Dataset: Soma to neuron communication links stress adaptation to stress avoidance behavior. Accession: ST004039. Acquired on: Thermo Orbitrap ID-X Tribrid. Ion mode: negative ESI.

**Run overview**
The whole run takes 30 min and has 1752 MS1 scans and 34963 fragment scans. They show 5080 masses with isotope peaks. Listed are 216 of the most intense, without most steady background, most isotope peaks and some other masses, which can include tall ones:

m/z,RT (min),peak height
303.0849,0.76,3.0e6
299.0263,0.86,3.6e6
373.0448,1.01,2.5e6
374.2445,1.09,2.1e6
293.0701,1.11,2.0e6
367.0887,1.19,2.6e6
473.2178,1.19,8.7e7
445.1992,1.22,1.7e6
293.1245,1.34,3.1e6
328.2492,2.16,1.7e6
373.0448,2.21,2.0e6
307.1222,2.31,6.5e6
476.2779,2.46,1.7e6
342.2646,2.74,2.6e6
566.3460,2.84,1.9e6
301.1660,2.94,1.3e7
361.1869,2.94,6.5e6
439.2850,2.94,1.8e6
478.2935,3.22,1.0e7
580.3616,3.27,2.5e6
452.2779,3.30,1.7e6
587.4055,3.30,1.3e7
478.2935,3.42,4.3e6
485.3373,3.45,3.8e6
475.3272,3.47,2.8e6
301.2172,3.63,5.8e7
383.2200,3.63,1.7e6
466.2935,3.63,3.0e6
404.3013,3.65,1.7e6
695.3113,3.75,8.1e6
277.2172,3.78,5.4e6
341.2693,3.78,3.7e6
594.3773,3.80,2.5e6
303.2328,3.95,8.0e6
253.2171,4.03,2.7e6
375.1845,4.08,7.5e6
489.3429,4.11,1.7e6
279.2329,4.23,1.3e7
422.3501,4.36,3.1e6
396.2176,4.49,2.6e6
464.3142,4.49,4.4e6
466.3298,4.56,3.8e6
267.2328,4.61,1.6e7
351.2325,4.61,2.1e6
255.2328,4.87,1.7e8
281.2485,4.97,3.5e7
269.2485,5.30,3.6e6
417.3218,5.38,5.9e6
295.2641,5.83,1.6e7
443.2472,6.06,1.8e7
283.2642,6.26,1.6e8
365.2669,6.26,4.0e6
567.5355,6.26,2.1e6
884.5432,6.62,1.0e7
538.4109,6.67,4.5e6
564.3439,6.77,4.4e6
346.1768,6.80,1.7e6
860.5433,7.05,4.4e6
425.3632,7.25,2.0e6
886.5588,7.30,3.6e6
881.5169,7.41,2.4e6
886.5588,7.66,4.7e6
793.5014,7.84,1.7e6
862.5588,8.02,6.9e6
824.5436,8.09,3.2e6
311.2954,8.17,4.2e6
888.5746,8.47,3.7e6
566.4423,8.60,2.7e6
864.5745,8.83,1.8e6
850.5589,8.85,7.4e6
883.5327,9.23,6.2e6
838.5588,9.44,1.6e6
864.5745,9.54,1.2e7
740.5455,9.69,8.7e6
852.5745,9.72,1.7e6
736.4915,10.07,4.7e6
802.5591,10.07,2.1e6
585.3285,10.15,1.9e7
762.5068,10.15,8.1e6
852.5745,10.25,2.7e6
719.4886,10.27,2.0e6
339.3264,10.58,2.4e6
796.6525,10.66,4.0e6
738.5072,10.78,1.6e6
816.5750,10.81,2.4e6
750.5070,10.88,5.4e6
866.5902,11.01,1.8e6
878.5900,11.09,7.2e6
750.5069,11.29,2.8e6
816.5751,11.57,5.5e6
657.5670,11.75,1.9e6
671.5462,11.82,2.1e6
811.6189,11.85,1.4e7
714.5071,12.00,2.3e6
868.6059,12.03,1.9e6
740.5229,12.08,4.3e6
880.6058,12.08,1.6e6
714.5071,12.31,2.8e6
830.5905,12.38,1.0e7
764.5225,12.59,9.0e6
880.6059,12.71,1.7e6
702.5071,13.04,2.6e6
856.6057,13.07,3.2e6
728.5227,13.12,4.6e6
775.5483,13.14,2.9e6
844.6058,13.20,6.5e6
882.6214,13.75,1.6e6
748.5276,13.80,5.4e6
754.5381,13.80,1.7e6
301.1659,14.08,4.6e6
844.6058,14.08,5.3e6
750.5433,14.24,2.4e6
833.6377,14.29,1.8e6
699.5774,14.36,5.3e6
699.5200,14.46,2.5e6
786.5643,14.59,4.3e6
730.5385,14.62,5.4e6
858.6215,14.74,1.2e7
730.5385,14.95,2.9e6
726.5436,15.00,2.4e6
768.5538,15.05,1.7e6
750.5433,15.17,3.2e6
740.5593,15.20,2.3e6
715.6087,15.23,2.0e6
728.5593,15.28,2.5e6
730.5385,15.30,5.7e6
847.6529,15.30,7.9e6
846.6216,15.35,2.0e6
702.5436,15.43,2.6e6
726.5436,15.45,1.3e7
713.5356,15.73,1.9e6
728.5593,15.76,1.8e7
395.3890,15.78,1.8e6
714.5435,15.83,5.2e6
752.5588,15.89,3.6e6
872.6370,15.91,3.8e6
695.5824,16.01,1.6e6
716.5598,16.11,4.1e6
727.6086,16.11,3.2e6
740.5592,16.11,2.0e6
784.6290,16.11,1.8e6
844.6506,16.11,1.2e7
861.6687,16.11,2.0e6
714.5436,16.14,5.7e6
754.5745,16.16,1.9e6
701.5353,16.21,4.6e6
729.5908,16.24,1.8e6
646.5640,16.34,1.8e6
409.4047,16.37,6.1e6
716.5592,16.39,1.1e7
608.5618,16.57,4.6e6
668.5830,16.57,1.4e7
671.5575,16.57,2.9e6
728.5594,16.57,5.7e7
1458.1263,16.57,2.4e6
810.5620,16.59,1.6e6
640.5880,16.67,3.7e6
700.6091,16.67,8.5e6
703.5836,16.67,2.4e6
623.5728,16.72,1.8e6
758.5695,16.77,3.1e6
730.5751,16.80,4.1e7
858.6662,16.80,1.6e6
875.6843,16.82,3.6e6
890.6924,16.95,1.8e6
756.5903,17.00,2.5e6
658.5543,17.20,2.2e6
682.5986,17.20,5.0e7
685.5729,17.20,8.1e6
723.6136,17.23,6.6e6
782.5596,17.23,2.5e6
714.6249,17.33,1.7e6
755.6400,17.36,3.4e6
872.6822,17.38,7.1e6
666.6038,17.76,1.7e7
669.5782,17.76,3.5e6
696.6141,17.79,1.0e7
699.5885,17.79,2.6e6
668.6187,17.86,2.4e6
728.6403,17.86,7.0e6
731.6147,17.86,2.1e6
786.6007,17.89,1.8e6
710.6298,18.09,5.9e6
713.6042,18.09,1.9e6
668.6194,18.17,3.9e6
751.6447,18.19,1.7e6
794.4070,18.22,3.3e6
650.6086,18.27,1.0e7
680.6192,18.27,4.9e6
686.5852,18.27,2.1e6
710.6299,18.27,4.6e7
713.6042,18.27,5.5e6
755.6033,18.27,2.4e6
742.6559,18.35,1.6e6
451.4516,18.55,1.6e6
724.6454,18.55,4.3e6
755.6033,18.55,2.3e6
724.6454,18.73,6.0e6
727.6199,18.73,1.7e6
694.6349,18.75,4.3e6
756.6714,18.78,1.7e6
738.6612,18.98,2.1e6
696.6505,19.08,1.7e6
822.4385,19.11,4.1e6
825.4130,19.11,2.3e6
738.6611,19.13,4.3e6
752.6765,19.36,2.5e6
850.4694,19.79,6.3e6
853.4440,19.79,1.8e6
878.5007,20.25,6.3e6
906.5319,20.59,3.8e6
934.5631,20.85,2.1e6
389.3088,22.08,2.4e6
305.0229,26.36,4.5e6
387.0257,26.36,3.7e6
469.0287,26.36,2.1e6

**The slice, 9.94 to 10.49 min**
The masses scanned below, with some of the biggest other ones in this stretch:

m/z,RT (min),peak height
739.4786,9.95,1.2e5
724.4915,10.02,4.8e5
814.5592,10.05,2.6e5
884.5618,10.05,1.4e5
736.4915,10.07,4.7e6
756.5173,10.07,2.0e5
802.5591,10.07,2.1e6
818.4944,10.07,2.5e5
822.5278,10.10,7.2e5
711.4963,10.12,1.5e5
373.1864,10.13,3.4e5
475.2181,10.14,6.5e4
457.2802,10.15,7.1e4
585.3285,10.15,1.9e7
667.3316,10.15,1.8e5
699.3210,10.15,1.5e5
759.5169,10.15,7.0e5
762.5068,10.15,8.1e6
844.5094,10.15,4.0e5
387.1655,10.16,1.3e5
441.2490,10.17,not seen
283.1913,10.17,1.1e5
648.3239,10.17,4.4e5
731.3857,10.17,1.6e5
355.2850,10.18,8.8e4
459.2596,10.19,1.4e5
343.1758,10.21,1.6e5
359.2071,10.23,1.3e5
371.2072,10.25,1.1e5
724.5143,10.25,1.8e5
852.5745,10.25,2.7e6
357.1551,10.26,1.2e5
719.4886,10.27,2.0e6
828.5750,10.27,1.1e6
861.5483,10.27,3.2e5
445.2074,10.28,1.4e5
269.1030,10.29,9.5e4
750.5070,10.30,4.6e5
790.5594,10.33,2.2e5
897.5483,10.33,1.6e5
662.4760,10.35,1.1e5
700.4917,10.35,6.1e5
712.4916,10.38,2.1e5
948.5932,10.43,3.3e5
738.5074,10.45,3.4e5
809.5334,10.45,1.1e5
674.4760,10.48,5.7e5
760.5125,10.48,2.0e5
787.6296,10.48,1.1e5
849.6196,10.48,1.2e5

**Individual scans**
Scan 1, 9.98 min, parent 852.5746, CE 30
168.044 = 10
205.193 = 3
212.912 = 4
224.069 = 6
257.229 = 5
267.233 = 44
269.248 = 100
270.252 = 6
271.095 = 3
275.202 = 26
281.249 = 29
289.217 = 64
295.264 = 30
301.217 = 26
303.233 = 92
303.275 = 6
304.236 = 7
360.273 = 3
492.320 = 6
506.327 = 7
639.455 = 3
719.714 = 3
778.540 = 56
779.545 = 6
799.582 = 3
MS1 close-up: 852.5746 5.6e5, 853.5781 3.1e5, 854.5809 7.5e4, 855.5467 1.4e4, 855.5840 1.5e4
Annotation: Level 3: PC 37:5 | C45H80NO8P | [M+CH3COO]-.
Peak formulas, by exact mass:
- 168.044: C4H11NO4P-
- 224.069: C7H15NO5P-
- 267.233: C17H31O2-
- 269.248: C17H33O2-
- 275.202: C18H27O2-
- 281.249: C18H33O2-
- 289.217: C19H29O2-
- 295.264: C19H35O2-
- 301.217: C20H29O2-
- 303.233: C20H31O2-
- 778.540: C44H77NO8P- loss of C3H6O2

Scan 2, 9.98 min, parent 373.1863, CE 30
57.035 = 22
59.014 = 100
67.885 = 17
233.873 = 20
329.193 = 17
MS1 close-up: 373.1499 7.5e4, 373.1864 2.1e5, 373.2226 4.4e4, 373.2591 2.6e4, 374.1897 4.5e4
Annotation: Ion formula C18H29O8-; adduct and structure open. Confidence 0.94.
Peak formulas, by exact mass:
- 57.035: C3H5O-
- 59.014: C2H3O2-

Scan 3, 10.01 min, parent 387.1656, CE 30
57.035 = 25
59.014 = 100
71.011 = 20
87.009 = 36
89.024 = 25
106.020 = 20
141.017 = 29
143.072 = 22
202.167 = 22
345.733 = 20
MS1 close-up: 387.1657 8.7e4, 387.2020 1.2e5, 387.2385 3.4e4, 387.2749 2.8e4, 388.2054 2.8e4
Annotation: Ion formula C18H27O9-; adduct and structure open. A better scan would help confirm this. Confidence 0.96. The spectrum may be mixed.
Peak formulas, by exact mass:
- 57.035: C3H5O-
- 59.014: C2H3O2-
- 87.009: C3H3O3-
- 89.024: C3H5O3-
- 143.072: C7H11O3-

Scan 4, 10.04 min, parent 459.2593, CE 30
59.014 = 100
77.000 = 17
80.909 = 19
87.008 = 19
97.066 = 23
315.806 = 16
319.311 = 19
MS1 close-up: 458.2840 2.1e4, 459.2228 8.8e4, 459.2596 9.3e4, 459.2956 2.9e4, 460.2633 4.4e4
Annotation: Best ion formula, uncertain: C23H39O9-. A better scan would help confirm this. Confidence 0.83. The spectrum may be mixed.
Peak formulas, by exact mass:
- 59.014: C2H3O2-
- 87.008: C3H3O3-
- 97.066: C6H9O-

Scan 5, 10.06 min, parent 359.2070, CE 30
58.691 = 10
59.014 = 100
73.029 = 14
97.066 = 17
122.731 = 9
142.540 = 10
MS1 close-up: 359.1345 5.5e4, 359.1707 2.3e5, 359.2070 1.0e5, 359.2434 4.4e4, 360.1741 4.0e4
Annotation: Ion formula C18H31O7-; adduct and structure open. Confidence 0.96. The spectrum may be mixed.
Peak formulas, by exact mass:
- 59.014: C2H3O2-
- 73.029: C3H5O2-
- 97.066: C6H9O-

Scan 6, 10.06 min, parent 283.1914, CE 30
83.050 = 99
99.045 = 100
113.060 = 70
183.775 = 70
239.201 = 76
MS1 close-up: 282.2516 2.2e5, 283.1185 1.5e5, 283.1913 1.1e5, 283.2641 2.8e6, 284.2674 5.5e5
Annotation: Best ion formula, uncertain: C16H27O4-. Confidence 0.90. The spectrum may be mixed.
Possible structures for C16H28O4 [M-H]- (probability):
- 4,4-dimethyl-2-nonyl-5-oxooxolane-3-carboxylic acid, CCCCCCCCCC1OC(=O)C(C)(C)C1C(=O)O: 0.05
- 3,6-dimethyl-1,2-dipropylcyclohexane-1,2-dicarboxylic acid, CCCC1(C(=O)O)C(C)CCC(C)C1(CCC)C(=O)O: 0.04
- something else: 0.91
Peak formulas, by exact mass:
- 83.050: C5H7O-
- 99.045: C5H7O2- loss of C11H20O2
- 113.060: C6H9O2- loss of C10H18O2
- 239.201: C15H27O2- loss of CO2

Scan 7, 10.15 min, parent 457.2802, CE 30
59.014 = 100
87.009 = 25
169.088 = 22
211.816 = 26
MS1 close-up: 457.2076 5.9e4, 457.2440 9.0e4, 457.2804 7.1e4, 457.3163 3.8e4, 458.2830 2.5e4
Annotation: Ion formula C24H41O8-; adduct and structure open. Confidence 0.92.
Peak formulas, by exact mass:
- 59.014: C2H3O2-
- 87.009: C3H3O3-
- 169.088: C9H13O3-

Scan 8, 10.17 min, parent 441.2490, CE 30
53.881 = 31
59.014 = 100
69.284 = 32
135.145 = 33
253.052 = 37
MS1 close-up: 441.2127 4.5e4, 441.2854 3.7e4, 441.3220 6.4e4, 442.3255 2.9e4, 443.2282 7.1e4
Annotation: Best ion formula, uncertain: C23H37O8-. This ion alone may not settle the call. Some main peaks are unassigned, so the spectrum may be mixed.

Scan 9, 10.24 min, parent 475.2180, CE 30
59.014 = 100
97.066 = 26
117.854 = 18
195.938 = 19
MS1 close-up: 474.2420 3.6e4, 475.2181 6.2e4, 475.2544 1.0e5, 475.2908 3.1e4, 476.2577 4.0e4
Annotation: Ion formula C22H35O11-; adduct and structure open. This ion alone may not settle the call. Confidence 0.94.
Peak formulas, by exact mass:
- 59.014: C2H3O2-
- 97.066: C6H9O-

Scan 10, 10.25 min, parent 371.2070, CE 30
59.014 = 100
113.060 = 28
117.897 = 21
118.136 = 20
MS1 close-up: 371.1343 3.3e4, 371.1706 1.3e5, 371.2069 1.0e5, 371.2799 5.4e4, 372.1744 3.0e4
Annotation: Ion formula C19H31O7-; adduct and structure open. Confidence 0.98.
Peak formulas, by exact mass:
- 59.014: C2H3O2-
- 113.060: C6H9O2-

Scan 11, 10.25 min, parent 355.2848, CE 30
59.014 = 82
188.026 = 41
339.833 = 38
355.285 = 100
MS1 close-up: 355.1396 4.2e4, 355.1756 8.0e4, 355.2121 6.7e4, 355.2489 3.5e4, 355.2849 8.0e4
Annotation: Ion formula C21H39O4-; adduct and structure open. Confidence 0.93.
Peak formulas, by exact mass:
- 59.014: C2H3O2-
- 355.285: C21H39O4- precursor

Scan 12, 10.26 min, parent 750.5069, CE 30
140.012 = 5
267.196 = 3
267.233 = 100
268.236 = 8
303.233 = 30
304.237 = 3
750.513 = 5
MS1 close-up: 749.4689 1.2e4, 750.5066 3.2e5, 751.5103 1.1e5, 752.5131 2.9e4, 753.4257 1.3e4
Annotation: Level 3: PE 17:1_20:4 | C42H74NO8P | [M-H]-.
Peak formulas, by exact mass:
- 140.012: C2H7NO4P-
- 267.233: C17H31O2-
- 303.233: C20H31O2-
- 750.513: C42H73NO8P- precursor

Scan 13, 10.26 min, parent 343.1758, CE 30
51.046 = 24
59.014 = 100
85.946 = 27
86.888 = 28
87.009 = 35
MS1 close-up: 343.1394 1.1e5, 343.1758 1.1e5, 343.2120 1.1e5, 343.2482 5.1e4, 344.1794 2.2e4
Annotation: Ion formula C17H27O7-; adduct and structure open. Confidence 0.95.
Peak formulas, by exact mass:
- 59.014: C2H3O2-
- 87.009: C3H3O3-

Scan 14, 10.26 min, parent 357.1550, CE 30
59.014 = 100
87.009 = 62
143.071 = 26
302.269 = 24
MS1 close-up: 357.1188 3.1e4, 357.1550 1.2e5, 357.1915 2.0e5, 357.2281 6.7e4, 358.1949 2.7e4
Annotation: Ion formula C17H25O8-; adduct and structure open. Confidence 0.98.
Peak formulas, by exact mass:
- 59.014: C2H3O2-
- 87.009: C3H3O3-
- 143.071: C7H11O3-

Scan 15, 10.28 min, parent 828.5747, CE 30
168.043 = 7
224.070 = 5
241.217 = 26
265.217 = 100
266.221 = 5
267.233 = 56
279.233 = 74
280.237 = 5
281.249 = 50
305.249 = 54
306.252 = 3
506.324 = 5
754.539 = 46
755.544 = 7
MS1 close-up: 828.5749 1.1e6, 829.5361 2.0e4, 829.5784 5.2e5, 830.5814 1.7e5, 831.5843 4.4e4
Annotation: phosphatidylcholine; PC 35:3; C43H80NO8P; [M+CH3COO]-. Sum composition; the individual chains are not resolved.
Peak formulas, by exact mass:
- 168.043: C4H11NO4P-
- 241.217: C15H29O2-
- 265.217: C17H29O2-
- 267.233: C17H31O2-
- 279.233: C18H31O2-
- 281.249: C18H33O2-
- 305.249: C20H33O2-
- 506.324: C25H49NO7P-
- 754.539: C42H77NO8P- loss of C3H6O2

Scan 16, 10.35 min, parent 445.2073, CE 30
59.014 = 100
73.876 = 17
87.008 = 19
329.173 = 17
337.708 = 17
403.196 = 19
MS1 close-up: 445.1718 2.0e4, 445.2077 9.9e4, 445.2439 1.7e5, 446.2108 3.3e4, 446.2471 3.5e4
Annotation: Ion formula C21H33O10-; adduct and structure open. This ion alone may not settle the call. Confidence 0.90.
Peak formulas, by exact mass:
- 59.014: C2H3O2-
- 87.008: C3H3O3-
- 403.196: C19H31O9- loss of C2H2O

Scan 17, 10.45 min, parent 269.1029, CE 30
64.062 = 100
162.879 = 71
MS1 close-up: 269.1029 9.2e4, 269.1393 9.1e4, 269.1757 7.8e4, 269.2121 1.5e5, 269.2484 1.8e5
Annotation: Best ion formula, uncertain: C13H17O6-. A better scan would help confirm this. The spectrum may be mixed.

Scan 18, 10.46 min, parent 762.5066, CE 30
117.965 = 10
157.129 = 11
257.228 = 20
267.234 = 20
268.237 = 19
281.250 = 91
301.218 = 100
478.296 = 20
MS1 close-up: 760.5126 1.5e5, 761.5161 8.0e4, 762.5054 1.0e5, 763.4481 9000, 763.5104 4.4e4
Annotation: Likely formula C43H74NO8P ([M-H]-, ion C43H73NO8P-).

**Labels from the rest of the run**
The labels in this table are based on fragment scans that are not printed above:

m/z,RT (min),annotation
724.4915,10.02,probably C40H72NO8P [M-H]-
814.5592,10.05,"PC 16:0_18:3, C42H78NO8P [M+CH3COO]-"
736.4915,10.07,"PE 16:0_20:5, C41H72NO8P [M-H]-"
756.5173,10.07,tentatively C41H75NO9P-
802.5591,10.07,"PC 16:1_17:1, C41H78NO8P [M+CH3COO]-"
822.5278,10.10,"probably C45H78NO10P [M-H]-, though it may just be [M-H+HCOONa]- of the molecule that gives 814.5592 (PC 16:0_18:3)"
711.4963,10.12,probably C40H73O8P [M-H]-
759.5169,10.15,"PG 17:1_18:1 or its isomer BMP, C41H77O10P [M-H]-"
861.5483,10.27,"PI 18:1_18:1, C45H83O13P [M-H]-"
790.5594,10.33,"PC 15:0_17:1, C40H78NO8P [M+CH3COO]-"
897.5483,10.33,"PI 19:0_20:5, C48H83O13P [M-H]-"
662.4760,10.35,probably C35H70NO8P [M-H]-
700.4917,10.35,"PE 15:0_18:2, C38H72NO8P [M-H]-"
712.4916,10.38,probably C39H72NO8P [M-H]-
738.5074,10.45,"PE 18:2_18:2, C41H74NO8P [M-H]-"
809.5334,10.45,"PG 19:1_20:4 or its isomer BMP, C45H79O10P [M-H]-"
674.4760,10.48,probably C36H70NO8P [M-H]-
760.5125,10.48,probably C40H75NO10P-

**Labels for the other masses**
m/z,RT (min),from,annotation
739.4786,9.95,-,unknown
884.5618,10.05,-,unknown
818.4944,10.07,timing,probably [M-H+CH3COONa]- of the molecule that gives 736.4915 (PE 16:0_20:5)
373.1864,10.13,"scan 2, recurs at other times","C18H29O8- (perhaps background, or a peak's tail)"
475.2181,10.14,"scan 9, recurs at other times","probably C22H35O11- (perhaps background, or a peak's tail)"
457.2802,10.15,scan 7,C24H41O8-
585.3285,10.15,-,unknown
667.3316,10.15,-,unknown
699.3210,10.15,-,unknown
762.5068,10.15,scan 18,probably C43H74NO8P [M-H]-
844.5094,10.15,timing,probably [M-H+CH3COONa]- of the molecule that gives 762.5068 (C43H74NO8P)
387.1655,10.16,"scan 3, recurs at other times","probably C18H27O9- (the spectrum may be mixed) (perhaps background, or a peak's tail)"
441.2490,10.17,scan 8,"tentatively C23H37O8- (the spectrum may be mixed) (not in the survey scan, so doubtful)"
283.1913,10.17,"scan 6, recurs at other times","tentatively C16H27O4- (the spectrum may be mixed) (perhaps background, or a peak's tail)"
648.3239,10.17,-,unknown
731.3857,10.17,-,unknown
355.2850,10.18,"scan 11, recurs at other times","C21H39O4- (perhaps background, or a peak's tail)"
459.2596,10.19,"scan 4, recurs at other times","tentatively C23H39O9- (the spectrum may be mixed) (perhaps background, or a peak's tail)"
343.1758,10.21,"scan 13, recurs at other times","C17H27O7- (perhaps background, or a peak's tail)"
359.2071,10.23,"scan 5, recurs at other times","C18H31O7- (the spectrum may be mixed) (perhaps background, or a peak's tail)"
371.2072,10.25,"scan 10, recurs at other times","C19H31O7- (perhaps background, or a peak's tail)"
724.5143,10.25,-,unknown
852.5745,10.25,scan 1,"PC 37:5, C45H80NO8P [M+CH3COO]-"
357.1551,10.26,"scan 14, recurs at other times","C17H25O8- (perhaps background, or a peak's tail)"
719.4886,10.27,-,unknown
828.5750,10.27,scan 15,"PC 35:3, C43H80NO8P [M+CH3COO]-"
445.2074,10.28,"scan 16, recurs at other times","probably C21H33O10- (perhaps background, or a peak's tail)"
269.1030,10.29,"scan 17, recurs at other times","tentatively C13H17O6- (the spectrum may be mixed) (perhaps background, or a peak's tail)"
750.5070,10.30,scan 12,"PE 17:1_20:4, C42H74NO8P [M-H]-"
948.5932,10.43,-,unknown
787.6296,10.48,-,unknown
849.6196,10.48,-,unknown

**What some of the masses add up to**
- At 10.07 min, 2 masses probably come from one molecule, PE 16:0_20:5 (C41H72NO8P): 736.4915 [M-H]- and 818.4944 [M-H+CH3COONa]-.
- At 10.15 min, 2 masses probably come from one molecule, C43H74NO8P: 762.5068 [M-H]- and 844.5094 [M-H+CH3COONa]-.